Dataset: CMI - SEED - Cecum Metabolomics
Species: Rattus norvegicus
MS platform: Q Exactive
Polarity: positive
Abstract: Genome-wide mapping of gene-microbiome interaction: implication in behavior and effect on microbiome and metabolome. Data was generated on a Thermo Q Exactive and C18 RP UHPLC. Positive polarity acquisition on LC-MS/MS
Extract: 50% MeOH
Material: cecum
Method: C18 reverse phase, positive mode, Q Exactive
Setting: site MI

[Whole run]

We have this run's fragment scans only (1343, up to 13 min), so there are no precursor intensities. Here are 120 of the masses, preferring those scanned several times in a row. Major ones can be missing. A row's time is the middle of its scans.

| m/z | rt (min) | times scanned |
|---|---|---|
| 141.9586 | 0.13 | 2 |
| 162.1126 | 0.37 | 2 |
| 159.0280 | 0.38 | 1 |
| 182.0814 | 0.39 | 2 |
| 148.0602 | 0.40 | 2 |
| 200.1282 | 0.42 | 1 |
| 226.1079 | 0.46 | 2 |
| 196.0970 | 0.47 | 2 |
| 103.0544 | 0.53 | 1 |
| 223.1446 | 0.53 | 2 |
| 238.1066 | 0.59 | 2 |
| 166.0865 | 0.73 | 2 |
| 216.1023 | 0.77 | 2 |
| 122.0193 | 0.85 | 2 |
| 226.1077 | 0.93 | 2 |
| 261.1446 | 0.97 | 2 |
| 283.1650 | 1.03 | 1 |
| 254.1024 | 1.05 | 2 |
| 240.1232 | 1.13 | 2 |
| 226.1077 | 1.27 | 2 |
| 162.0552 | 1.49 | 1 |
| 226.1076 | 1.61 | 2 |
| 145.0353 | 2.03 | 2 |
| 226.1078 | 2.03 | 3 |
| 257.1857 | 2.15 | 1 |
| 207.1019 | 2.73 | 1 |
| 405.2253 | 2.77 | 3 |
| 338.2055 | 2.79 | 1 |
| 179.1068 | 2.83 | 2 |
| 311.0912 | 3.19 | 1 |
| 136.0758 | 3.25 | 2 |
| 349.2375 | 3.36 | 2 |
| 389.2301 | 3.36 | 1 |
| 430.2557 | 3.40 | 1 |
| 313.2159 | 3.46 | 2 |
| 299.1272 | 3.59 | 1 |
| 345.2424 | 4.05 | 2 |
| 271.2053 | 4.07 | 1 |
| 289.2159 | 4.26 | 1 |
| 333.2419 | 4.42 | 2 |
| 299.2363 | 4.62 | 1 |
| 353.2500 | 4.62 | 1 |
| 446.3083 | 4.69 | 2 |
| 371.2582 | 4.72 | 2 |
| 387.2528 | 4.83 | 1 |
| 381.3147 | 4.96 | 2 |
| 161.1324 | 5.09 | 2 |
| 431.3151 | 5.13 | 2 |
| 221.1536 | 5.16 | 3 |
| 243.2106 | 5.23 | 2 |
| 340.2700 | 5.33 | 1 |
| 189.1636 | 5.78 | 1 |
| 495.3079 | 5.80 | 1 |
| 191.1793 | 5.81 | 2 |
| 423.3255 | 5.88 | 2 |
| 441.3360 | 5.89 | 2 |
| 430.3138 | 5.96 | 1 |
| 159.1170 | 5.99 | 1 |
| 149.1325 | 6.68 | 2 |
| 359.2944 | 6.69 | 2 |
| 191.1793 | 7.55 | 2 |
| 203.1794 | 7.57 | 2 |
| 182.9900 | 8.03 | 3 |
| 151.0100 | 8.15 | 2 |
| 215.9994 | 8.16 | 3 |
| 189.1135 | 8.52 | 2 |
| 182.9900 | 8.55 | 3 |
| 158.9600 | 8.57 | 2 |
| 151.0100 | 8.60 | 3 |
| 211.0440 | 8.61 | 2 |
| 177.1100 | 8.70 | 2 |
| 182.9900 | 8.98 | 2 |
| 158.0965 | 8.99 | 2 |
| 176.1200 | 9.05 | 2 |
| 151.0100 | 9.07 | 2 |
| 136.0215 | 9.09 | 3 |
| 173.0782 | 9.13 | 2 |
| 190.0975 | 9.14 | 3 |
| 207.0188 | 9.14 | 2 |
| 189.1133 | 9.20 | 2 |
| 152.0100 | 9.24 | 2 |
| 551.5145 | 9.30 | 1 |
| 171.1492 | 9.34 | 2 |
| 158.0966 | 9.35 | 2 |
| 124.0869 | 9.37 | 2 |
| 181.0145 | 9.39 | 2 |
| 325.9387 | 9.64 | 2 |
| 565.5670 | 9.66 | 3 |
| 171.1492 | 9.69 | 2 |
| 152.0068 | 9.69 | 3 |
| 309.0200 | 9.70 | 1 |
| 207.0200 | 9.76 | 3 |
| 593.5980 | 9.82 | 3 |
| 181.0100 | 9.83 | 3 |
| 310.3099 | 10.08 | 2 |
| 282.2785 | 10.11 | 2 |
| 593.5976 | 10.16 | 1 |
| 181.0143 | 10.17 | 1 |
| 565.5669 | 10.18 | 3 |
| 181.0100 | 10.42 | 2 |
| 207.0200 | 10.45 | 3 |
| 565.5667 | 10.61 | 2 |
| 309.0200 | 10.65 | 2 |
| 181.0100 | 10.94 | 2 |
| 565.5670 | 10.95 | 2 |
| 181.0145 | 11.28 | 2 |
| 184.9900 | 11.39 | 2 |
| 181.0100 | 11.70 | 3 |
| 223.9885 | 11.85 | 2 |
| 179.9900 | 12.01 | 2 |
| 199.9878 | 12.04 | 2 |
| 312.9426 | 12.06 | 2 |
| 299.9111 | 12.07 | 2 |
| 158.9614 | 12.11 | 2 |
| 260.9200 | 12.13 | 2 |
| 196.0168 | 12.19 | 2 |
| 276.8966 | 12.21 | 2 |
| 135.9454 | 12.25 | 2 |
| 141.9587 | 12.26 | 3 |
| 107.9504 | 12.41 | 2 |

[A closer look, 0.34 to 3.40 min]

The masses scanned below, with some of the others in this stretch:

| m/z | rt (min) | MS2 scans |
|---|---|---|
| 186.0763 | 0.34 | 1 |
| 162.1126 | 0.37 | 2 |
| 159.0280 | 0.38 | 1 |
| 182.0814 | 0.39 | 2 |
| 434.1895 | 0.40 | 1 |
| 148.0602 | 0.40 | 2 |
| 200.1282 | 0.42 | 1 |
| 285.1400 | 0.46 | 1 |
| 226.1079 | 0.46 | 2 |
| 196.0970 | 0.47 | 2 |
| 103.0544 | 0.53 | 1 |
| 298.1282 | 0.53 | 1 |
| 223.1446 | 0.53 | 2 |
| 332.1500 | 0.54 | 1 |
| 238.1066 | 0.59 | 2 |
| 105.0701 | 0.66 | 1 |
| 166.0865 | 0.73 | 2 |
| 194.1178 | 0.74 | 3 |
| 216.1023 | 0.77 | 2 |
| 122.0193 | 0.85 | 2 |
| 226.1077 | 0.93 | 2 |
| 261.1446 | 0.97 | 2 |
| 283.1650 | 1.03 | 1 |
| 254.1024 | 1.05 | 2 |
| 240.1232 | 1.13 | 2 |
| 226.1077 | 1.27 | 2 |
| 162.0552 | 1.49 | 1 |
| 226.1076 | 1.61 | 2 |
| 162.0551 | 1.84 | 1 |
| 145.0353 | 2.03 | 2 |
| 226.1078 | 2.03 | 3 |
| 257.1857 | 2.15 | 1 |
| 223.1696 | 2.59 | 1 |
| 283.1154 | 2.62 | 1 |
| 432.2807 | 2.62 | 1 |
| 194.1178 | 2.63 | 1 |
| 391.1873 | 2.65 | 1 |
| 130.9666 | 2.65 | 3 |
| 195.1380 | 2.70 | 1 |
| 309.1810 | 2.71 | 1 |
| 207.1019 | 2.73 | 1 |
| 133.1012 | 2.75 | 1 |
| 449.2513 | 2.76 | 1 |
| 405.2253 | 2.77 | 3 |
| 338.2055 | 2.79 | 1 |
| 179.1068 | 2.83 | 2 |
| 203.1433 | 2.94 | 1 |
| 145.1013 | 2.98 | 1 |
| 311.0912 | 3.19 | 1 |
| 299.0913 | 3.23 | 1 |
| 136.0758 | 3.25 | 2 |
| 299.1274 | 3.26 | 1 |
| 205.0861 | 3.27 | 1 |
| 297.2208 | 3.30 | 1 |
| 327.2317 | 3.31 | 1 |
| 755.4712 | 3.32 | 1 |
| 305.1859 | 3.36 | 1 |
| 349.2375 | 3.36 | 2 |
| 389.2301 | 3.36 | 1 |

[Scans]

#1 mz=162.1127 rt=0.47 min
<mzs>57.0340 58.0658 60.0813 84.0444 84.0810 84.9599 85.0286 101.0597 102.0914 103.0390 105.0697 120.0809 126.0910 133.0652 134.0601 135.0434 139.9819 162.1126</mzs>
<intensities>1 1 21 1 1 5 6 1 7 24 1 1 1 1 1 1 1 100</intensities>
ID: [M+H]+, C7H15NO3, C[N+](C)(C)CC(O)CC(=O)[O-], Carnitine [level 2].
Fragment ions: m/z 58.0658 C3H8N+ dimethyliminium | m/z 60.0813 C3H10N+ protonated trimethylamine | m/z 85.0286 C4H5O2+ acylcarnitine marker | m/z 102.0914 C5H12NO+ | m/z 103.0390 C4H7O3+ | m/z 162.1126 precursor

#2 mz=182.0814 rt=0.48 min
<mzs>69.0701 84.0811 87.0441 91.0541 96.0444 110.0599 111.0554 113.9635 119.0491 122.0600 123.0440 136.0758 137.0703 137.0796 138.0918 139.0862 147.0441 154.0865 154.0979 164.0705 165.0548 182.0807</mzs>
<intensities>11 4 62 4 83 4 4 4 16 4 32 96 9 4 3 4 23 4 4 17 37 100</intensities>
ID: Ion formula C9H12NO3+; adduct and structure open. (p = 1.00).
Fragment ions: m/z 69.0701 C5H9+ | m/z 84.0811 C5H10N+ | m/z 87.0441 C4H7O2+ | m/z 91.0541 C7H7+ | m/z 96.0444 C5H6NO+ | m/z 110.0599 C6H8NO+ | m/z 119.0491 C8H7O+ | m/z 123.0440 C7H7O2+ | m/z 136.0758 C8H10NO+ | m/z 147.0441 C9H7O2+ | m/z 164.0705 C9H10NO2+ | m/z 165.0548 C9H9O3+ | m/z 182.0807 precursor

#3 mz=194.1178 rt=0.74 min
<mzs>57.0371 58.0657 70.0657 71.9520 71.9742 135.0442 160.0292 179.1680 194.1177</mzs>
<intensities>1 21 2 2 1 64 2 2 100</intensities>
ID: Likely formula C11H15NO2 ([M+H]+, ion C11H16NO2+). (p = 0.93).
Possible structures for C11H15NO2 [M+H]+ (probability): 1,3-Benzodioxolylbutanamine, CCC(N)Cc1ccc2c(c1)OCO2: 11% | 3-[[ethyl(methyl)amino]methyl]benzoic acid, CCN(C)Cc1cccc(C(=O)O)c1: 5% | CNC(C)Cc1cccc(C(=O)O)c1 (in silico): 3% | not listed: 81%
Fragment ions: m/z 58.0657 C3H8N+ | m/z 135.0442 C8H7O2+ | m/z 194.1177 precursor

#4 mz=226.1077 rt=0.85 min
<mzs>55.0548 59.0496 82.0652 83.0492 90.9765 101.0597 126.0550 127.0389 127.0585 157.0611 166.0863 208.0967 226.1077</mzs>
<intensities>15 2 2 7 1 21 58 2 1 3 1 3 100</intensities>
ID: Tentative composition C11H16NO4+. (p = 0.63).
Possible structures for C11H15NO4 [M+H]+ (probability): 5-(3-hydroxy-2-methyl-4-oxo-1-pyridinyl)pentanoic acid, Cc1c(O)c(=O)ccn1CCCCC(=O)O: 35% | not listed: 65%
Fragment ions: m/z 55.0548 C4H7+ | m/z 59.0496 C3H7O+ | m/z 82.0652 C5H8N+ | m/z 83.0492 C5H7O+ | m/z 101.0597 C5H9O2+ | m/z 126.0550 C6H8NO2+ | m/z 208.0967 C11H14NO3+ | m/z 226.1077 precursor

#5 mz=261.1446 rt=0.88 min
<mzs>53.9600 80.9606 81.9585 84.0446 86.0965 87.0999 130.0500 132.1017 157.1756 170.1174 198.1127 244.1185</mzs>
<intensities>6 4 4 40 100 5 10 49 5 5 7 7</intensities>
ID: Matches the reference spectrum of gamma-Glutamylleucine. Formula C11H20N2O5, ion [M+H]+, structure CC(C)CC(N=C(O)CCC(N)C(=O)O)C(=O)O. Stereochemistry is not determined.
Fragment ions: m/z 84.0446 C4H6NO+ | m/z 86.0965 C5H12N+ | m/z 130.0500 C5H8NO3+ | m/z 132.1017 C6H14NO2+ | m/z 170.1174 C9H16NO2+ | m/z 198.1127 C10H16NO3+ | m/z 244.1185 C11H18NO5+

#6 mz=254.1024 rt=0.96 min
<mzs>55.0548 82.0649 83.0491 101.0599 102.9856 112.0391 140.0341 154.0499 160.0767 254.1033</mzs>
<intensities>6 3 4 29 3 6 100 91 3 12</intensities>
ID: Ion formula C12H16NO5+; adduct and structure open. (p = 0.99).
Fragment ions: m/z 55.0548 C4H7+ | m/z 101.0599 C5H9O2+ | m/z 112.0391 C5H6NO2+ | m/z 140.0341 C6H6NO3+ | m/z 154.0499 C7H8NO3+ | m/z 254.1033 precursor

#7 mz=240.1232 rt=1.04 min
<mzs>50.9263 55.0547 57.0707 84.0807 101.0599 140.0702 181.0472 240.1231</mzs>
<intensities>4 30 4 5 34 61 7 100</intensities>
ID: Ion formula C12H18NO4+; adduct and structure open. (p = 0.99).
Possible structures for C12H17NO4 [M+H]+ (probability): CCc1c(O)c(=O)ccn1CCCCC(=O)O (in silico): 17% | not listed: 83%
Fragment ions: m/z 55.0547 C4H7+ | m/z 57.0707 C4H9+ | m/z 84.0807 C5H10N+ | m/z 101.0599 C5H9O2+ | m/z 140.0702 C7H10NO2+ | m/z 240.1231 precursor

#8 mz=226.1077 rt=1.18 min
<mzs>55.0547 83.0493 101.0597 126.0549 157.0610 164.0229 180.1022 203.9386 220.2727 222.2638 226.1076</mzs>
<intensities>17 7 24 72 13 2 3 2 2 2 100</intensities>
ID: Tentative composition C11H16NO4+. (p = 0.63).
Possible structures for C11H15NO4 [M+H]+ (probability): 5-(3-hydroxy-2-methyl-4-oxo-1-pyridinyl)pentanoic acid, Cc1c(O)c(=O)ccn1CCCCC(=O)O: 35% | not listed: 65%
Fragment ions: m/z 55.0547 C4H7+ | m/z 83.0493 C5H7O+ | m/z 101.0597 C5H9O2+ | m/z 126.0549 C6H8NO2+ | m/z 226.1076 precursor

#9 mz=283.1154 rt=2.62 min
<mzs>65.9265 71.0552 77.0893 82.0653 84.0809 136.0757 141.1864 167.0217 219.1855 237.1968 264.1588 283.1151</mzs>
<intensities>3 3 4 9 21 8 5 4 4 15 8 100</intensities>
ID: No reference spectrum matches. No formula scored well. Small ions: 136.0757 C8H10NO+, 84.0809 C5H10N+, 82.0653 C5H8N+. Often a marker: 136.0757 (tyrosine immonium), 84.0809 (lysine or pipecolate immonium); isomers are possible.

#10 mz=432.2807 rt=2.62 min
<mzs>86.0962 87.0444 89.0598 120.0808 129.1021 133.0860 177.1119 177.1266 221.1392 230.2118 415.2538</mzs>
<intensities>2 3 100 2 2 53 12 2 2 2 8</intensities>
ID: [M+NH4]+ of C18H38O10, probably Nonaethylene glycol, OCCOCCOCCOCCOCCOCCOCCOCCOCCO. (p = 0.88).
Possible structures for C18H38O10 [M+NH4]+ (probability): Nonaethylene glycol, OCCOCCOCCOCCOCCOCCOCCOCCOCCO: 88% | not listed: 12%
Fragment ions: m/z 89.0598 C4H9O2+ | m/z 133.0860 C6H13O3+ | m/z 177.1119 C8H17O4+ | m/z 415.2538 C18H39O10+

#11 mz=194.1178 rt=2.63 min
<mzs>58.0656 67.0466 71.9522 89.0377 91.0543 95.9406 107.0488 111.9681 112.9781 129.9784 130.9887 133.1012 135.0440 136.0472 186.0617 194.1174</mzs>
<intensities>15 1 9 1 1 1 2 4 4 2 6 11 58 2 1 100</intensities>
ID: Likely formula C11H16NO2 ([M]+, ion C11H16NO2+). (p = 0.80).
Possible structures for C11H16NO2 [M]+ (probability): (4-carboxyphenyl)methyl-trimethylazanium, C[N+](C)(C)Cc1ccc(C(=O)O)cc1: 48% | (3-carboxyphenyl)methyl-trimethylazanium, C[N+](C)(C)Cc1cccc(C(=O)O)c1: 3% | not listed: 49%
Fragment ions: m/z 58.0656 C3H8N+ | m/z 133.1012 C10H13+ | m/z 135.0440 C8H7O2+ | m/z 194.1174 precursor

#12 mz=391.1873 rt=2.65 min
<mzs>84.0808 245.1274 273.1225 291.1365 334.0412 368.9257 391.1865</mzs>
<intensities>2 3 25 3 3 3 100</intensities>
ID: Tentative composition C20H27N2O6+. A better scan would help confirm this. (p = 0.71).
Fragment ions: m/z 84.0808 C5H10N+ | m/z 273.1225 C15H17N2O3+ | m/z 391.1865 precursor

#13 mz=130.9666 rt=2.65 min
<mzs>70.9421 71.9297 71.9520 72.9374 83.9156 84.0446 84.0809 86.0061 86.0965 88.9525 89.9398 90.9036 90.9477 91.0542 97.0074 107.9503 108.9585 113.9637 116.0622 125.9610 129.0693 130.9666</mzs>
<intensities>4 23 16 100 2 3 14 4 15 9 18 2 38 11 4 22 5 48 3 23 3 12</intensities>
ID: Likely inorganic or metal-containing ion. (p = 0.80)

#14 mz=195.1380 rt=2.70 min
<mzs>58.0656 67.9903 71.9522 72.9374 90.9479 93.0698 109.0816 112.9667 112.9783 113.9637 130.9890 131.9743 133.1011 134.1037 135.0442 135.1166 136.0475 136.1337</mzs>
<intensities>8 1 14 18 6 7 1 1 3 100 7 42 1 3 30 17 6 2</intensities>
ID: Likely formula C12H18O2 ([M+H]+, ion C12H19O2+). Much of the strong signal is not assigned to this ion.

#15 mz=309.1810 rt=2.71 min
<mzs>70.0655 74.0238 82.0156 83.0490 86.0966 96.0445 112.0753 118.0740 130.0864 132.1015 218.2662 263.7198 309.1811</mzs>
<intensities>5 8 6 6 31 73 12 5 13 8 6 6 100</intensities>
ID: Tentative composition C16H25N2O4+. A better scan would help confirm this. (p = 0.66).
Fragment ions: m/z 70.0655 C4H8N+ | m/z 74.0238 C2H4NO2+ | m/z 83.0490 C5H7O+ | m/z 86.0966 C5H12N+ | m/z 96.0445 C5H6NO+ | m/z 112.0753 C6H10NO+ | m/z 130.0864 C6H12NO2+ | m/z 132.1015 C6H14NO2+ | m/z 309.1811 precursor

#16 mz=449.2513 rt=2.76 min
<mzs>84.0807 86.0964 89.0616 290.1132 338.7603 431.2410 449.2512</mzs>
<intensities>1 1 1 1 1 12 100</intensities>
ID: Ion formula C23H38NaO7+; adduct and structure open. A better scan would help confirm this. (p = 0.92).
Fragment ions: m/z 431.2410 C23H36NaO6+ | m/z 449.2512 precursor

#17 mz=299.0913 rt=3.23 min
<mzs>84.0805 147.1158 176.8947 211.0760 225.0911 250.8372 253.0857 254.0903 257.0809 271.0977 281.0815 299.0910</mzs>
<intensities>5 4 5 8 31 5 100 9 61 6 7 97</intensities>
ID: Ion formula C17H15O5+; adduct and structure open. (p = 1.00).
Fragment ions: m/z 211.0760 C14H11O2+ | m/z 225.0911 C15H13O2+ | m/z 253.0857 C16H13O3+ | m/z 257.0809 C15H13O4+ | m/z 281.0815 C17H13O4+ | m/z 299.0910 precursor

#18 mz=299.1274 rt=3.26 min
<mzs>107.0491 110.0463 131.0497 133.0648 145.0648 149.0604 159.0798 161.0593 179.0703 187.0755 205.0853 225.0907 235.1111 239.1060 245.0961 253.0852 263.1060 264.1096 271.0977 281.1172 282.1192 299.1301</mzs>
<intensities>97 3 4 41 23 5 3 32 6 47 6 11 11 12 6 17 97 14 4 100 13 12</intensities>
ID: [M+H]+, C18H18O4, O=C1OCC(Cc2cccc(O)c2)C1Cc1cccc(O)c1, Enterolactone [level 2] Isomers are not excluded.
Fragment ions: m/z 107.0491 C7H7O+ | m/z 133.0648 C9H9O+ | m/z 145.0648 C10H9O+ | m/z 149.0604 C9H9O2+ | m/z 159.0798 C11H11O+ | m/z 161.0593 C10H9O2+ | m/z 179.0703 C10H11O3+ | m/z 187.0755 C12H11O2+ | m/z 205.0853 C12H13O3+ | m/z 235.1111 C17H15O+ | m/z 239.1060 C16H15O2+ | m/z 263.1060 C18H15O2+ | m/z 281.1172 C18H17O3+ | m/z 299.1301 precursor

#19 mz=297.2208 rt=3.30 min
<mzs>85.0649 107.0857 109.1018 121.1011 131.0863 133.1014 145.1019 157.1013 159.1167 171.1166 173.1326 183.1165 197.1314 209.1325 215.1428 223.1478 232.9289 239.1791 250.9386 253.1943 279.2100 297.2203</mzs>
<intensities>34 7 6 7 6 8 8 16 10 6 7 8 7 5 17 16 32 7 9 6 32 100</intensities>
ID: Ion formula C21H29O+; adduct and structure open. (p = 0.96).
Possible structures (probability): 7-Dehydropregnenolone, CC(=O)C1CCC2C3=CC=C4CC(O)CCC4(C)C3CCC12C as [M+H-H2O]+: 26% | CC(=O)C1CCC2C3=CC=C4C=CCCC4(C)C3CCC12C as [M+H]+: 18% | not listed: 56%
Fragment ions: m/z 85.0649 C5H9O+ | m/z 107.0857 C8H11+ | m/z 109.1018 C8H13+ | m/z 121.1011 C9H13+ | m/z 131.0863 C10H11+ | m/z 133.1014 C10H13+ | m/z 145.1019 C11H13+ | m/z 157.1013 C12H13+ | m/z 159.1167 C12H15+ | m/z 171.1166 C13H15+ | m/z 173.1326 C13H17+ | m/z 183.1165 C14H15+ | m/z 209.1325 C16H17+ | m/z 215.1428 C15H19O+ | m/z 223.1478 C17H19+ | m/z 239.1791 C18H23+ | m/z 253.1943 C19H25+ | m/z 279.2100 C21H27+ | m/z 297.2203 precursor

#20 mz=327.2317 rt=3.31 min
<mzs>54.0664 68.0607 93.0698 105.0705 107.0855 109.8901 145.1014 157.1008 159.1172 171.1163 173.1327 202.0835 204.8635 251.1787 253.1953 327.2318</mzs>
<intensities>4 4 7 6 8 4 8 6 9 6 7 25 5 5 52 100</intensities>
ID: Ion formula C22H31O2+; adduct and structure open. (p = 1.00).
Fragment ions: m/z 93.0698 C7H9+ | m/z 105.0705 C8H9+ | m/z 107.0855 C8H11+ | m/z 145.1014 C11H13+ | m/z 157.1008 C12H13+ | m/z 159.1172 C12H15+ | m/z 171.1163 C13H15+ | m/z 173.1327 C13H17+ | m/z 251.1787 C19H23+ | m/z 253.1953 C19H25+ | m/z 327.2318 precursor

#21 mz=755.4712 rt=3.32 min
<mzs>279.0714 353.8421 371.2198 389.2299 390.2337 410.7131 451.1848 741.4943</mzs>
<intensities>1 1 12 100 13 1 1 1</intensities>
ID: Ion formula C42H68NaO10+; adduct and structure open. (p = 0.95). Likely class: Fatty Acyls.
Fragment ions: m/z 371.2198 C21H32NaO4+ | m/z 389.2299 C21H34NaO5+

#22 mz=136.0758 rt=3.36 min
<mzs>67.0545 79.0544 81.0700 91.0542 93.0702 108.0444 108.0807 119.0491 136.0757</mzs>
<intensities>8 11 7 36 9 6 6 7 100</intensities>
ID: Ion formula C8H10NO+; adduct and structure open. (p = 1.00).
Fragment ions: m/z 67.0545 C5H7+ | m/z 79.0544 C6H7+ | m/z 81.0700 C6H9+ | m/z 91.0542 C7H7+ | m/z 93.0702 C7H9+ | m/z 108.0444 C6H6NO+ | m/z 108.0807 C7H10N+ | m/z 119.0491 C8H7O+ | m/z 136.0757 precursor

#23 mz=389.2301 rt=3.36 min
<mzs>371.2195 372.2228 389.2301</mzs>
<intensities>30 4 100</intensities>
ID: Tentatively Arbaprostil, CCCCCC(C)(O)C=CC1C(O)CC(=O)C1CC=CCCCC(=O)O (C21H34O5, [M+Na]+). (p = 0.65).
Possible structures for C21H34O5 [M+Na]+ (probability): Arbaprostil, CCCCCC(C)(O)C=CC1C(O)CC(=O)C1CC=CCCCC(=O)O: 65% | Prostaglandin E2 methyl ester, CCCCCC(O)C=CC1C(O)CC(=O)C1CC=CCCCC(=O)OC: 4% | CCCCCC(O)C=CC1C(CCCCCCC(=O)O)=C(C=O)CC1O: 3% | not listed: 28%
Fragment ions: m/z 371.2195 C21H32NaO4+ | m/z 389.2301 precursor

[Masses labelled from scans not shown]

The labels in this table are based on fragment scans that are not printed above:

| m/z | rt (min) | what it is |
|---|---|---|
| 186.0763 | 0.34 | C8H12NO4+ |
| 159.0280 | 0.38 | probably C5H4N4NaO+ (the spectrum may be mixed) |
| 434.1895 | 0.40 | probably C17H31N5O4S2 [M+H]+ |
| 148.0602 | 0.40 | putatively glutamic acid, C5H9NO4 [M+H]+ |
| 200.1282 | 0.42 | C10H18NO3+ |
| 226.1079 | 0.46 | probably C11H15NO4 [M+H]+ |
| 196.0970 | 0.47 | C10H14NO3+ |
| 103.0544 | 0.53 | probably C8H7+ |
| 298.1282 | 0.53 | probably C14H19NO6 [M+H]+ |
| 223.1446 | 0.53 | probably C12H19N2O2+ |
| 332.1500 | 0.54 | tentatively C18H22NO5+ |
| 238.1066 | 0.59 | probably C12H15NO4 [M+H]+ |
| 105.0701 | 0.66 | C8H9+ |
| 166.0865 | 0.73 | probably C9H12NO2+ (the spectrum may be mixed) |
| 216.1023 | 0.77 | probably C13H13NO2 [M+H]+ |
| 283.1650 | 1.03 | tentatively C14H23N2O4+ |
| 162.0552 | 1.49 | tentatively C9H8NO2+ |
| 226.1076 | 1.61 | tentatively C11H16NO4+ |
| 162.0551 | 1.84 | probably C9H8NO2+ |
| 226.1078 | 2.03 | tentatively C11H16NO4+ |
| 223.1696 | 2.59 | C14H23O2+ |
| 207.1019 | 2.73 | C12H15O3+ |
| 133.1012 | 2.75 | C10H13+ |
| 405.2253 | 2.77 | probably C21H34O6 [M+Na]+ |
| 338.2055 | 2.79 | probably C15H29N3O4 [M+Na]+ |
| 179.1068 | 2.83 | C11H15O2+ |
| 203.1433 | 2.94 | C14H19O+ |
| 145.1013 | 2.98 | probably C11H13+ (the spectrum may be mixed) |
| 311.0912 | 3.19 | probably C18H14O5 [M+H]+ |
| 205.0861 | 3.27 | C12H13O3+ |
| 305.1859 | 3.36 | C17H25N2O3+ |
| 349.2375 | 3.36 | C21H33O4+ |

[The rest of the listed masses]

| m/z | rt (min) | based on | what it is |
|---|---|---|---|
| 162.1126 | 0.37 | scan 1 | putatively Carnitine, C7H15NO3 [M+H]+ |
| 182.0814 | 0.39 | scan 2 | C9H12NO3+ |
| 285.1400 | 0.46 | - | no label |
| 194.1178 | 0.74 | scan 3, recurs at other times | probably C11H15NO2 [M+H]+ (perhaps background, or a peak's tail) |
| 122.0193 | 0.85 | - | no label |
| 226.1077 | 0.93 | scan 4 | tentatively C11H16NO4+ |
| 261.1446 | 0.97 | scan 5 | putatively gamma-Glutamylleucine or an isomer, C11H20N2O5 [M+H]+ |
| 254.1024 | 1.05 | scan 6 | C12H16NO5+ |
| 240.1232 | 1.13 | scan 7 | C12H18NO4+ |
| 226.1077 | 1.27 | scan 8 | tentatively C11H16NO4+ |
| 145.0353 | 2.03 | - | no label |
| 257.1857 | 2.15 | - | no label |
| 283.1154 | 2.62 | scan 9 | no label |
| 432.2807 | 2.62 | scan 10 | likely Nonaethylene glycol, C18H38O10 [M+NH4]+, usually a lab contaminant |
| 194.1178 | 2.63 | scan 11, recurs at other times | probably C11H16NO2 [M]+ (perhaps background, or a peak's tail) |
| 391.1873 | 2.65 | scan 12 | tentatively C20H27N2O6+ |
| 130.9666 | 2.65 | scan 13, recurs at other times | probably an inorganic or metal-containing ion (perhaps background, or a peak's tail) |
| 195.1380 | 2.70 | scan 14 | probably C12H18O2 [M+H]+ (the spectrum may be mixed) |
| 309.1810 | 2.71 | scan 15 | tentatively C16H25N2O4+ |
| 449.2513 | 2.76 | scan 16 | probably C23H38NaO7+ |
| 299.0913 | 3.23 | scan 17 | C17H15O5+ |
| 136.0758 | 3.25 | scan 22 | C8H10NO+ |
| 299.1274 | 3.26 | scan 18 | putatively Enterolactone, C18H18O4 [M+H]+ |
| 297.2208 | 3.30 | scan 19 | C21H29O+ |
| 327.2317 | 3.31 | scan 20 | C22H31O2+ |
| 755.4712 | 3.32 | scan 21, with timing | probably [2M+Na]+ of the molecule that gives 389.2301 (tentatively Arbaprostil) |
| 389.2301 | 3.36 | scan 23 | tentatively Arbaprostil, C21H34O5 [M+Na]+ |

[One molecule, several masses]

- At 3.36 min, 2 masses probably come from one molecule, tentatively Arbaprostil (C21H34O5): 389.2301 [M+Na]+ and 755.4712 [2M+Na]+.